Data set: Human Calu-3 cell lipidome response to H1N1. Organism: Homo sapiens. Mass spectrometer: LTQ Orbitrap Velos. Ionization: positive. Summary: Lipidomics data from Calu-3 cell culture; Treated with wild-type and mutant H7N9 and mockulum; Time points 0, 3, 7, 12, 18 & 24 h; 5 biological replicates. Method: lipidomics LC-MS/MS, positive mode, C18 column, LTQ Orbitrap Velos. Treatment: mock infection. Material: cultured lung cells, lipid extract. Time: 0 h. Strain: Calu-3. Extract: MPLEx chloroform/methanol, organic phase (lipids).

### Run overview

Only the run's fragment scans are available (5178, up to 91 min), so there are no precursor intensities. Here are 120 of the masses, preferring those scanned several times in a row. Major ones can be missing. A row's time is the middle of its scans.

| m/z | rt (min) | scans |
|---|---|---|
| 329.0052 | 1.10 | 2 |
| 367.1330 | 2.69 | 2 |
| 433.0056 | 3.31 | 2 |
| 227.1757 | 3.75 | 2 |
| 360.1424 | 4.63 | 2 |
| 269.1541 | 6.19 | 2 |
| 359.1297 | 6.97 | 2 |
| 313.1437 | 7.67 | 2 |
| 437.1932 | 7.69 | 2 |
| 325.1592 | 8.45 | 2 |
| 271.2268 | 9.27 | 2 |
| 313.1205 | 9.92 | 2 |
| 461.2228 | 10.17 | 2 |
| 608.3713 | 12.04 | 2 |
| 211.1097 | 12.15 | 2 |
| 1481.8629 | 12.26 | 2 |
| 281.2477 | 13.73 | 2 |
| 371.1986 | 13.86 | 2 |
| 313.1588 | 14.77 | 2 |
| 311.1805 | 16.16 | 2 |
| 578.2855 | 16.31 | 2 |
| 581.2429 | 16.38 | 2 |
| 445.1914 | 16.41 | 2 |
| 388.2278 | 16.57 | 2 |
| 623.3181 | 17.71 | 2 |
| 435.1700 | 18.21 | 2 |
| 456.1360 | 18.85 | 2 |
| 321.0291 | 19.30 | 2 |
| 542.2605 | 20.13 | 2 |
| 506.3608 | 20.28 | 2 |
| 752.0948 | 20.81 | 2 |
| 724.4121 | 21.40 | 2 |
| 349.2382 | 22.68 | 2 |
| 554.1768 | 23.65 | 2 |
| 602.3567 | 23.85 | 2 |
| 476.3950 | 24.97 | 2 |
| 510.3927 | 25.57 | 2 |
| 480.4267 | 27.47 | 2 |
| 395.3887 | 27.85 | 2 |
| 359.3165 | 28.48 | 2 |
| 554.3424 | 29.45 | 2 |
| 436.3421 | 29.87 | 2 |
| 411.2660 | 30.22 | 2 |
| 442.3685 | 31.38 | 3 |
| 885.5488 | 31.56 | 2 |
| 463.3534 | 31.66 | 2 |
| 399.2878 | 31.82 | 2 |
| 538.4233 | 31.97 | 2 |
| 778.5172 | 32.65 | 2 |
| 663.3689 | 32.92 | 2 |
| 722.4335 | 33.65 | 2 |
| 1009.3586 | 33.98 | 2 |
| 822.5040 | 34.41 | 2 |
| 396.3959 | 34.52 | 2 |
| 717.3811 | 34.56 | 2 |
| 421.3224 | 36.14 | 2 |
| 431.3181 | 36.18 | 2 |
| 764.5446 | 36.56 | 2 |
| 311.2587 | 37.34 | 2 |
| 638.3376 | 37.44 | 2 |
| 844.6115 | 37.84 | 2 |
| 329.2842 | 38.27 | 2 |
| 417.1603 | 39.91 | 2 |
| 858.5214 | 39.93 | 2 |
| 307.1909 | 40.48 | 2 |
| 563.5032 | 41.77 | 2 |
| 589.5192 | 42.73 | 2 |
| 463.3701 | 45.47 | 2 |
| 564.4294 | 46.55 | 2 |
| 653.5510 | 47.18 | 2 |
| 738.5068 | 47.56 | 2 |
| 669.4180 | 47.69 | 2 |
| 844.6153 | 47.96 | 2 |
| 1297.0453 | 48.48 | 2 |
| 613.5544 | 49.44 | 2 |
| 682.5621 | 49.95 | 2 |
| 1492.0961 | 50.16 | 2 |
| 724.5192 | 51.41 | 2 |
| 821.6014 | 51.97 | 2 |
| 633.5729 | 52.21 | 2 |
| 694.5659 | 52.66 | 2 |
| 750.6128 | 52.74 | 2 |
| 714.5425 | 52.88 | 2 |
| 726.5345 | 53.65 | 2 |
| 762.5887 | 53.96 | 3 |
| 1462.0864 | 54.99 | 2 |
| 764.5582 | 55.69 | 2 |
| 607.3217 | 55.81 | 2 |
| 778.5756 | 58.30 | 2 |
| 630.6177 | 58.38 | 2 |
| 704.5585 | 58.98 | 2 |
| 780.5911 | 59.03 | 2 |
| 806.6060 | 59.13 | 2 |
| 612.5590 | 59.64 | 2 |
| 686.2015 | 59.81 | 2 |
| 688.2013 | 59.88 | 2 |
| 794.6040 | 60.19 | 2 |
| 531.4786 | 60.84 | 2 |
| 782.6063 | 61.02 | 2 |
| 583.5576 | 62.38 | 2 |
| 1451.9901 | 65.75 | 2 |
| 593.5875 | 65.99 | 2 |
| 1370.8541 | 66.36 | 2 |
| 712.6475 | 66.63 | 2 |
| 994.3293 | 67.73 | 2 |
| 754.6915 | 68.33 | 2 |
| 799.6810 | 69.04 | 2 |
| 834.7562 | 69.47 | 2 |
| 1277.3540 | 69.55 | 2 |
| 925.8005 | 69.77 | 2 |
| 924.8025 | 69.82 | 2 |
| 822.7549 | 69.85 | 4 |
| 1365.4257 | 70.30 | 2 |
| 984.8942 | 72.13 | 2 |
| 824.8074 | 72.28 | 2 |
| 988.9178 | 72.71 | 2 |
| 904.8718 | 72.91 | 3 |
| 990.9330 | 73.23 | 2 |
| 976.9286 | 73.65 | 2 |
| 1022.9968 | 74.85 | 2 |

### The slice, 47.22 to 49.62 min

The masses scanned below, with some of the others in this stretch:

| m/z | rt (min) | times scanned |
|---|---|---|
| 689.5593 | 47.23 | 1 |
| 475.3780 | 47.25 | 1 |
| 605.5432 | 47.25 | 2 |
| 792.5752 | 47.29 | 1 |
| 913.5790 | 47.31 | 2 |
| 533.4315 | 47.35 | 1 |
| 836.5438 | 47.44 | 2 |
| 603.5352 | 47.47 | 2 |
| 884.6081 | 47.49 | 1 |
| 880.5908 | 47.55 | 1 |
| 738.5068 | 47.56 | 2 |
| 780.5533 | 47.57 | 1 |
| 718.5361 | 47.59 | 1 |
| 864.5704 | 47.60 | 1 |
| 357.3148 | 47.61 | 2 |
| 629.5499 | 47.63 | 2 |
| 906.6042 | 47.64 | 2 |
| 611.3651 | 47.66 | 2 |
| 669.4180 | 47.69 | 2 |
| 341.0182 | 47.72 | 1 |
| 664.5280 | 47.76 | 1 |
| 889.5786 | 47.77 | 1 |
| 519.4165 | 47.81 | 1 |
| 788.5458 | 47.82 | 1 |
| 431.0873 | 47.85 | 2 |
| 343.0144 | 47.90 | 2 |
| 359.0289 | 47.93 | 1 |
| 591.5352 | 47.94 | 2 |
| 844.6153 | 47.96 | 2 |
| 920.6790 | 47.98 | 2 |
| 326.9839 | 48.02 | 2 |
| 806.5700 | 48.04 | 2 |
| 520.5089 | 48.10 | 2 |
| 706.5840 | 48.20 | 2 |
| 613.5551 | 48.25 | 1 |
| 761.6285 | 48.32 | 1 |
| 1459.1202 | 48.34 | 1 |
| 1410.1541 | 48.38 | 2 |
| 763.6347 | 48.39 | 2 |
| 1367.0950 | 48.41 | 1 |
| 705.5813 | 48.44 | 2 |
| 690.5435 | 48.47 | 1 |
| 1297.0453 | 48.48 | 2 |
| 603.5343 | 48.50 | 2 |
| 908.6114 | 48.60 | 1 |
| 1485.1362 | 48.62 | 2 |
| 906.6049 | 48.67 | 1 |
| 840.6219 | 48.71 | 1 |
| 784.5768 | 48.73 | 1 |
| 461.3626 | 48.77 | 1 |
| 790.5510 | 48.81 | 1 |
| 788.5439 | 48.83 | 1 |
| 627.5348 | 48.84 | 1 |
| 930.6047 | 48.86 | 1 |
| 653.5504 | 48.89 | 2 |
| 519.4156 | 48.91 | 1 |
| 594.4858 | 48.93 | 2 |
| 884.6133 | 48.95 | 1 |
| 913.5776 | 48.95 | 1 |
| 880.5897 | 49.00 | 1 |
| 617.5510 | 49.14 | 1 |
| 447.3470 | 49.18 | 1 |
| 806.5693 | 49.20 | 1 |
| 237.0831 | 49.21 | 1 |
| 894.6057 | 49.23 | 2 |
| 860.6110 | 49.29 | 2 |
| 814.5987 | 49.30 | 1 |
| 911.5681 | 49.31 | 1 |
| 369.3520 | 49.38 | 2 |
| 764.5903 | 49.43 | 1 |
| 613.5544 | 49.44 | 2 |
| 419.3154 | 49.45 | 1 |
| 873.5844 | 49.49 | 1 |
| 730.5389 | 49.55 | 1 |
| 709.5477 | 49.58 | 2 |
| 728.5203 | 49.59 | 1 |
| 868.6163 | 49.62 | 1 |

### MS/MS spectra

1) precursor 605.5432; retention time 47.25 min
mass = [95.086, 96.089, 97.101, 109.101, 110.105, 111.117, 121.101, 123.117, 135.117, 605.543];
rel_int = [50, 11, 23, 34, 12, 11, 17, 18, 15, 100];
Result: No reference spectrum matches. Ranked ion formulas (unconfirmed): C39H74O2P+, score 0.77. If right, neutral C39H73O2P, [M+H]+. Small ions: 135.117 C10H15+, 123.117 C9H15+, 121.101 C9H13+, 111.117 C8H15+, 109.101 C8H13+, 97.101 C7H13+, 95.086 C7H11+.

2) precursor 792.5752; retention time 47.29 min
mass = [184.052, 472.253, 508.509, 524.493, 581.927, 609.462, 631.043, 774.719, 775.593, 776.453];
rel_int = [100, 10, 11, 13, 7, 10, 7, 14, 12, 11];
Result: Best ion formula, uncertain: C42H83NO10P+. Class: Glycerophospholipids.
Fragment ions: m/z 508.509 C33H66NO2+; m/z 609.462 C35H63NO7+•

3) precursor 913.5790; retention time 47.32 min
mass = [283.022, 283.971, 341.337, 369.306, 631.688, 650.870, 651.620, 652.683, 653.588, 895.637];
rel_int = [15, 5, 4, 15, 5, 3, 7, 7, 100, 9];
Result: Likely the lipid PI 38:2 (C47H87O13P, [M+Na]+).
Fragment ions: m/z 653.588 C44H77O3+

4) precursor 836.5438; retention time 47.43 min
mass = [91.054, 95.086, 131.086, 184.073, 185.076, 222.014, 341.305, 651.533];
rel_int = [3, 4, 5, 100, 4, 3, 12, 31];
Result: Level 3: PS 40:6 | C46H78NO10P | [M+H]+.
Fragment ions: m/z 95.086 C7H11+; m/z 131.086 C10H11+; m/z 341.305 C21H41O3+

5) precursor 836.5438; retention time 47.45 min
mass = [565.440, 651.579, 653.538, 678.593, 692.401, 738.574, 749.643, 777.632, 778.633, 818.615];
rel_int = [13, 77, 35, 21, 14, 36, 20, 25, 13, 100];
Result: The ion is C46H79NO10P+. This scan alone may not settle the call.

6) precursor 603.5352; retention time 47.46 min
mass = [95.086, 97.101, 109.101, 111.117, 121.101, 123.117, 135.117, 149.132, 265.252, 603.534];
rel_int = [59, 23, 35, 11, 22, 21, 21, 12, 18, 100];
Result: Ion C39H71O4+, likely [M+H-H2O]+ of C39H72O5; structure open. Class: Glycerolipids.
Fragment ions: m/z 95.086 C7H11+; m/z 97.101 C7H13+; m/z 109.101 C8H13+; m/z 111.117 C8H15+; m/z 121.101 C9H13+; m/z 123.117 C9H15+; m/z 135.117 C10H15+; m/z 149.132 C11H17+; m/z 265.252 C18H33O+; m/z 603.534 C39H71O4+ precursor

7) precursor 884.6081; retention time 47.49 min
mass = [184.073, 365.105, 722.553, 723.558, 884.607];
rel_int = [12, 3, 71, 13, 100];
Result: Ion C46H87NNaO13+, likely [M+Na]+ of C46H87NO13; structure open. Class: Sphingolipids.
Fragment ions: m/z 365.105 C12H22NaO11+; m/z 722.553 C40H77NNaO8+; m/z 884.607 C46H87NNaO13+ precursor
Structure candidates for C46H87NO13 [M+Na]+, most likely first: CCCCCCCCCCCCCC=CC(O)C(COC1OC(COC2OC(CO)C(O)C(O)C2O)C(O)C(O)C1O)NC(=O)CCCCCCCCCCCCCCC: 0.12; other: 0.88

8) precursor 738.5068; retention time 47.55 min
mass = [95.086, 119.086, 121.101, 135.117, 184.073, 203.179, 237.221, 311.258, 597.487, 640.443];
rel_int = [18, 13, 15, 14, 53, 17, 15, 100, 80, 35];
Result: The ion is C41H73NO8P+. Class: Glycerophospholipids.
Fragment ions: m/z 95.086 C7H11+; m/z 119.086 C9H11+; m/z 121.101 C9H13+; m/z 135.117 C10H15+; m/z 184.073 C5H15NO4P+; m/z 203.179 C15H23+; m/z 237.221 C16H29O+; m/z 311.258 C19H35O3+; m/z 597.487 C39H65O4+

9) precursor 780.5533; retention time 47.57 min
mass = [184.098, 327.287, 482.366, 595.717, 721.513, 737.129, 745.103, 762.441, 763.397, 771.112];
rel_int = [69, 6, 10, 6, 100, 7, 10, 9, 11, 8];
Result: Best ion formula, uncertain: C44H79NO8P+. This scan alone may not settle the call.

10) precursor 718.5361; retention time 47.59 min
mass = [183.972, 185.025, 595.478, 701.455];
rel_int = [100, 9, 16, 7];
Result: Best ion formula, uncertain: C39H77NO8P+. This scan alone may not settle the call. Some main peaks are unassigned, so the spectrum may be mixed.

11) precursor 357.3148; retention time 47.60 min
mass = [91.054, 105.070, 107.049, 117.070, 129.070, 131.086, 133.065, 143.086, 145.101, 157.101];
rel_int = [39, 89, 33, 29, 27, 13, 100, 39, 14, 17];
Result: Best ion formula, uncertain: C25H41O+.
Fragment ions: m/z 91.054 C7H7+; m/z 105.070 C8H9+; m/z 107.049 C7H7O+; m/z 117.070 C9H9+; m/z 129.070 C10H9+; m/z 131.086 C10H11+; m/z 133.065 C9H9O+; m/z 143.086 C11H11+; m/z 145.101 C11H13+; m/z 157.101 C12H13+

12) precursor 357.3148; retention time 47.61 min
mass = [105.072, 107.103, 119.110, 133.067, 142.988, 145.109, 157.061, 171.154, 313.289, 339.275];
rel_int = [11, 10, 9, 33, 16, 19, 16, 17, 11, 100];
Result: Best ion formula, uncertain: C25H41O+. This scan alone may not settle the call. Some main peaks are unassigned, so the spectrum may be mixed.

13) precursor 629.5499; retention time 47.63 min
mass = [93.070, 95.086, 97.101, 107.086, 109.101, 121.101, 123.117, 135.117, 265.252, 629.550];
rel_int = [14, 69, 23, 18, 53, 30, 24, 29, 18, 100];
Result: Best ion formula, uncertain: C41H73O4+.
Fragment ions: m/z 93.070 C7H9+; m/z 95.086 C7H11+; m/z 97.101 C7H13+; m/z 107.086 C8H11+; m/z 109.101 C8H13+; m/z 121.101 C9H13+; m/z 123.117 C9H15+; m/z 135.117 C10H15+; m/z 265.252 C18H33O+; m/z 629.550 C41H73O4+ precursor

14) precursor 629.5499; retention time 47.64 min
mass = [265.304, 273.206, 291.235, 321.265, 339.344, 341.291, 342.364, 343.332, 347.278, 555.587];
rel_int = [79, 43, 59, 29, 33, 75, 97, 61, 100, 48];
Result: The ion is C41H73O4+. This scan alone may not settle the call.

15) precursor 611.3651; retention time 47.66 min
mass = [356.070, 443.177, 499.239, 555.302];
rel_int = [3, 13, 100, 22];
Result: Best ion formula, uncertain: C40H52O3P+. Class: Benzene and substituted derivatives.
Fragment ions: m/z 443.177 C28H28O3P+; m/z 499.239 C32H36O3P+; m/z 555.302 C36H44O3P+
Structure candidates for C40H51O3P [M+H]+, most likely first: CC(C)(C)c1ccc(OP(Oc2ccc(-c3ccccc3)cc2)Oc2ccc(C(C)(C)C)cc2C(C)(C)C)c(C(C)(C)C)c1 (in silico): 0.10; other: 0.90

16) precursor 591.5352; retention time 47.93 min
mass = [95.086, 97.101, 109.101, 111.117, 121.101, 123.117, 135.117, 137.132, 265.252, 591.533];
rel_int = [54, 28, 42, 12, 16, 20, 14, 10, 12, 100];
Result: Ion C38H71O4+, likely [M+H-H2O]+ of C38H72O5; structure open. Class: Glycerolipids.
Fragment ions: m/z 95.086 C7H11+; m/z 97.101 C7H13+; m/z 109.101 C8H13+; m/z 111.117 C8H15+; m/z 121.101 C9H13+; m/z 123.117 C9H15+; m/z 135.117 C10H15+; m/z 137.132 C10H17+; m/z 265.252 C18H33O+; m/z 591.533 C38H71O4+ precursor

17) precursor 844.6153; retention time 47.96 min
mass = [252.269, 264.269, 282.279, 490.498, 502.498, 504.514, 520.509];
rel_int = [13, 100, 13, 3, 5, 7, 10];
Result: Ion C46H86NO12+, likely [M+H-H2O]+ of C46H87NO13; structure open. Class: Sphingolipids.
Fragment ions: m/z 252.269 C17H34N+; m/z 264.269 C18H34N+; m/z 282.279 C18H36NO+; m/z 502.498 C34H64NO+; m/z 504.514 C34H66NO+; m/z 520.509 C34H66NO2+

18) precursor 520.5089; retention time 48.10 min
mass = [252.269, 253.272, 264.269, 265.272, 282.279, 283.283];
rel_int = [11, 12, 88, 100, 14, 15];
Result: Lipid: Cer 18:1;O2/16:0 (C34H67NO3, [M+H-H2O]+). Double-bond positions are not determined.
Fragment ions: m/z 252.269 C17H34N+; m/z 264.269 C18H34N+; m/z 282.279 C18H36NO+

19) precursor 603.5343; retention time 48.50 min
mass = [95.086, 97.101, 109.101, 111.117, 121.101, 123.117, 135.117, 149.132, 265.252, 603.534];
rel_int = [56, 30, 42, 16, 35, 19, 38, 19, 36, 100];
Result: Ion C39H71O4+, likely [M+H-H2O]+ of C39H72O5; structure open. Class: Glycerolipids.
Fragment ions: m/z 95.086 C7H11+; m/z 97.101 C7H13+; m/z 109.101 C8H13+; m/z 111.117 C8H15+; m/z 121.101 C9H13+; m/z 123.117 C9H15+; m/z 135.117 C10H15+; m/z 149.132 C11H17+; m/z 265.252 C18H33O+; m/z 603.534 C39H71O4+ precursor

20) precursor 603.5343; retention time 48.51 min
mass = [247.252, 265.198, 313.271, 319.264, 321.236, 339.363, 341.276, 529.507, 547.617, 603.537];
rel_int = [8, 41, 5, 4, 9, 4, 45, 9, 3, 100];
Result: The ion is C39H71O4+. This scan alone may not settle the call.

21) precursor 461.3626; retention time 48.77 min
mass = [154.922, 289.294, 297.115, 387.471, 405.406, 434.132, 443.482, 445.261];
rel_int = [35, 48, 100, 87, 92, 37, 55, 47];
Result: Best ion formula, uncertain: C29H49O4+. This scan alone may not settle the call.

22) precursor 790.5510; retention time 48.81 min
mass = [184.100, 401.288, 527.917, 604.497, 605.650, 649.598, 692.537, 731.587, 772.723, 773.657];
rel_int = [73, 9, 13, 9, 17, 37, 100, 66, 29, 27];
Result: Likely the lipid PS 36:2 (C42H78NO10P, [M+H]+). The selected precursor is its M+2 isotope peak.

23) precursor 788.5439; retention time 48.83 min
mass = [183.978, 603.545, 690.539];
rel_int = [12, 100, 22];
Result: The ion is C42H79NO10P+. Class: Glycerophospholipids.
Fragment ions: m/z 603.545 C36H76O4P+

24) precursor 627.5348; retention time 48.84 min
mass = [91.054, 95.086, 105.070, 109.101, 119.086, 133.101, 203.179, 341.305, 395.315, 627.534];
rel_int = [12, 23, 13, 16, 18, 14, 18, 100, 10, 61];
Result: Best ion formula, uncertain: C41H71O4+.
Fragment ions: m/z 91.054 C7H7+; m/z 95.086 C7H11+; m/z 105.070 C8H9+; m/z 109.101 C8H13+; m/z 119.086 C9H11+; m/z 133.101 C10H13+; m/z 203.179 C15H23+; m/z 341.305 C21H41O3+; m/z 395.315 C24H43O4+; m/z 627.534 C41H71O4+ precursor

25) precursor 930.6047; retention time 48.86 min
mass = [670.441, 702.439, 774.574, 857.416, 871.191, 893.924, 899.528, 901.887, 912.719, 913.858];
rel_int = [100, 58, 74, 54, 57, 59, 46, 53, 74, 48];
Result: Best ion formula, uncertain: C49H89NO13P+. Another ion of the same compound would help confirm this.

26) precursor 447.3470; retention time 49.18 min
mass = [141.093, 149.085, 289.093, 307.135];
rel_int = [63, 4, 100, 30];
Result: Best ion formula, uncertain: C28H47O4+. Some main peaks are unassigned, so the spectrum may be mixed.

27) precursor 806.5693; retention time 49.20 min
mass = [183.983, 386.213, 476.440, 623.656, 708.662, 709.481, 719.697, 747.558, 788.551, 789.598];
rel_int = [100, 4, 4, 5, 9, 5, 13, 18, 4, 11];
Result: Best ion formula, uncertain: C46H81NO8P+. This scan alone may not settle the call. Some main peaks are unassigned, so the spectrum may be mixed.

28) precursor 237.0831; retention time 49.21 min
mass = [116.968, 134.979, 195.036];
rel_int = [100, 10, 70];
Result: Reads as inorganic or metal-containing ion.

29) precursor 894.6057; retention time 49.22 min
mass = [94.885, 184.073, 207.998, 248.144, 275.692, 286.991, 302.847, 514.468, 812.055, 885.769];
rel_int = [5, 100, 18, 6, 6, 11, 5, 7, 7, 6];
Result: Formula only (level 4): ion C53H85NO8P+; adduct uncertain.
Fragment ions: m/z 184.073 C5H15NO4P+; m/z 248.144 C18H18N+

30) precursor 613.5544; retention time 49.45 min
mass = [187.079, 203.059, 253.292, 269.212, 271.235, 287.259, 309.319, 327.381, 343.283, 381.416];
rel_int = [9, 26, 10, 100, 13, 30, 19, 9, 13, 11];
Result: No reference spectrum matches. Ranked ion formulas (unconfirmed): C41H73O3+, score 0.09.

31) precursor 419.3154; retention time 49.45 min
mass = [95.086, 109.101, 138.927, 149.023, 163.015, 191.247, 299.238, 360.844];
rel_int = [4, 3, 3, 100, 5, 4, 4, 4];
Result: Ion C26H43O4+, likely [M+H]+ of C26H42O4; structure open. Class: Benzene and substituted derivatives.
Fragment ions: m/z 95.086 C7H11+; m/z 149.023 C8H5O3+

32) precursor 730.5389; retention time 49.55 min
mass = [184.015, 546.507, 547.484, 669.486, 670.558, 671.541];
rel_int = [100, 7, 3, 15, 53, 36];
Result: A weak lead: PC 32:2, C40H77NO8P, [M]+. This scan alone may not settle the call.
Fragment ions: m/z 184.015 C7H7NO3P+; m/z 546.507 C32H68NO5+; m/z 669.486 C38H70O7P+

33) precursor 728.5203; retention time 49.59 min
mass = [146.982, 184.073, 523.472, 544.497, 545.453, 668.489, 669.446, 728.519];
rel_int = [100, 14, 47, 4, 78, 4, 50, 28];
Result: Ion C38H76NNaO8P+, likely [M+Na]+ of C38H76NO8P; structure open.
Fragment ions: m/z 146.982 C2H5NaO4P+; m/z 545.453 C33H62NaO4+; m/z 669.446 C35H67NaO8P+; m/z 728.519 C38H76NNaO8P+ precursor

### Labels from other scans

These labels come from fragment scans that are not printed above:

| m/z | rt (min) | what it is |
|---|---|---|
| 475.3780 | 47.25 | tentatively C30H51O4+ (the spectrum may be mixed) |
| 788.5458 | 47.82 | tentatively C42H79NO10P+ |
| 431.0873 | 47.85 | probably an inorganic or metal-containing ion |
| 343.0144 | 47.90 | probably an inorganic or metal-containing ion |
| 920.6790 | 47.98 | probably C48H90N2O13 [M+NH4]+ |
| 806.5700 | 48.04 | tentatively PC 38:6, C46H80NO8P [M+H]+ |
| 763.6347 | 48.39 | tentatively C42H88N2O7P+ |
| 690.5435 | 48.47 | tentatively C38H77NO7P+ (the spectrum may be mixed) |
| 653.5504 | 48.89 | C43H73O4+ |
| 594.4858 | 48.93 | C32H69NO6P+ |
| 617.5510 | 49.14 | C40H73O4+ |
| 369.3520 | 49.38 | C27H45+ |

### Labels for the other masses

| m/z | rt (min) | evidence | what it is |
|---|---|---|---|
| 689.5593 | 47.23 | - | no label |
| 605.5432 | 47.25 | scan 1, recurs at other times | no label (perhaps background, or a peak's tail) |
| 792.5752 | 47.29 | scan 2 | tentatively C42H83NO10P+ |
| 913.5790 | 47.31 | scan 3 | likely PI 38:2, C47H87O13P [M+Na]+ |
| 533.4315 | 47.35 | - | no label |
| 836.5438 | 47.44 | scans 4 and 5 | PS 40:6, C46H78NO10P [M+H]+ |
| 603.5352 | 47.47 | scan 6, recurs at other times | probably C39H72O5 [M+H-H2O]+ (perhaps background, or a peak's tail) |
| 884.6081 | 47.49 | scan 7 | probably C46H87NO13 [M+Na]+ |
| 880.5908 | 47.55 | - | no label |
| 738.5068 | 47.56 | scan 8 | C41H73NO8P+ |
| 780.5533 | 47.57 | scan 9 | tentatively C44H79NO8P+ |
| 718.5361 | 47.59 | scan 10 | tentatively C39H77NO8P+ (the spectrum may be mixed) |
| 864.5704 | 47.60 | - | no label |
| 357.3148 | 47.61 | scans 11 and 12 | tentatively C25H41O+ |
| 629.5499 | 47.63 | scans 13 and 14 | tentatively C41H73O4+ |
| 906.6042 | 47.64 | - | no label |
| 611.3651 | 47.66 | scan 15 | tentatively C40H52O3P+ |
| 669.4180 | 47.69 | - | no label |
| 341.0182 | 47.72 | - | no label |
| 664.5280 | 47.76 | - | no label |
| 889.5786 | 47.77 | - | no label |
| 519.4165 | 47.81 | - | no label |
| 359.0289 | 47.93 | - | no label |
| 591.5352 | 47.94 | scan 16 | probably C38H72O5 [M+H-H2O]+ |
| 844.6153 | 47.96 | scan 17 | probably C46H87NO13 [M+H-H2O]+ |
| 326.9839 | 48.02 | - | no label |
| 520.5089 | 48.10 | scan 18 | Cer 18:1;O2/16:0, C34H67NO3 [M+H-H2O]+ |
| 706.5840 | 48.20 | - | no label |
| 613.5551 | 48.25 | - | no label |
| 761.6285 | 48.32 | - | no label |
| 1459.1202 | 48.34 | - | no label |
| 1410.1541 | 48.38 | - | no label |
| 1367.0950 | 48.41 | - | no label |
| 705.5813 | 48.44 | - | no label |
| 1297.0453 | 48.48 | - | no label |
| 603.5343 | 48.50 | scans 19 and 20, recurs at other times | probably C39H72O5 [M+H-H2O]+ (perhaps background, or a peak's tail) |
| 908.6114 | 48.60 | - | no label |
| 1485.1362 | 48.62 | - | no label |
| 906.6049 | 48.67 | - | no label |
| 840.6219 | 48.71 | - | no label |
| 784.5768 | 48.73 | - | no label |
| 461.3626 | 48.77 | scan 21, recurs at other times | tentatively C29H49O4+ (perhaps background, or a peak's tail) |
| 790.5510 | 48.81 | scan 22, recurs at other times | perhaps an isotope peak of C42H79NO10P+ (perhaps background, or a peak's tail) |
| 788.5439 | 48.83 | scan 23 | C42H79NO10P+ |
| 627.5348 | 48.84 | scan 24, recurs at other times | tentatively C41H71O4+ (perhaps background, or a peak's tail) |
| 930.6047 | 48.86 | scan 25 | tentatively C49H89NO13P+ |
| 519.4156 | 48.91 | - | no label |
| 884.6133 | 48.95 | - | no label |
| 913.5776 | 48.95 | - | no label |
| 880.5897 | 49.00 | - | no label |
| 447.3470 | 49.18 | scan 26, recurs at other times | tentatively C28H47O4+ (the spectrum may be mixed) (perhaps background, or a peak's tail) |
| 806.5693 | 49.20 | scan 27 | tentatively C46H81NO8P+ (the spectrum may be mixed) |
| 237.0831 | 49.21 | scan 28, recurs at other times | probably an inorganic or metal-containing ion (perhaps background, or a peak's tail) |
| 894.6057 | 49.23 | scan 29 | C53H85NO8P+ |
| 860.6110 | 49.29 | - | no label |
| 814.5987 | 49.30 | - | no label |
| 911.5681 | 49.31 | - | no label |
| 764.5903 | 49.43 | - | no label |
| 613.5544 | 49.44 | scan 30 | no label |
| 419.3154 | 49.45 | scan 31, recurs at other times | probably C26H42O4 [M+H]+ (perhaps background, or a peak's tail) |
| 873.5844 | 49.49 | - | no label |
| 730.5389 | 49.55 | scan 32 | tentatively PC 32:2, C40H77NO8P [M]+ |
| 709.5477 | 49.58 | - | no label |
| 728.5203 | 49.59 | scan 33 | probably C38H76NO8P [M+Na]+ |
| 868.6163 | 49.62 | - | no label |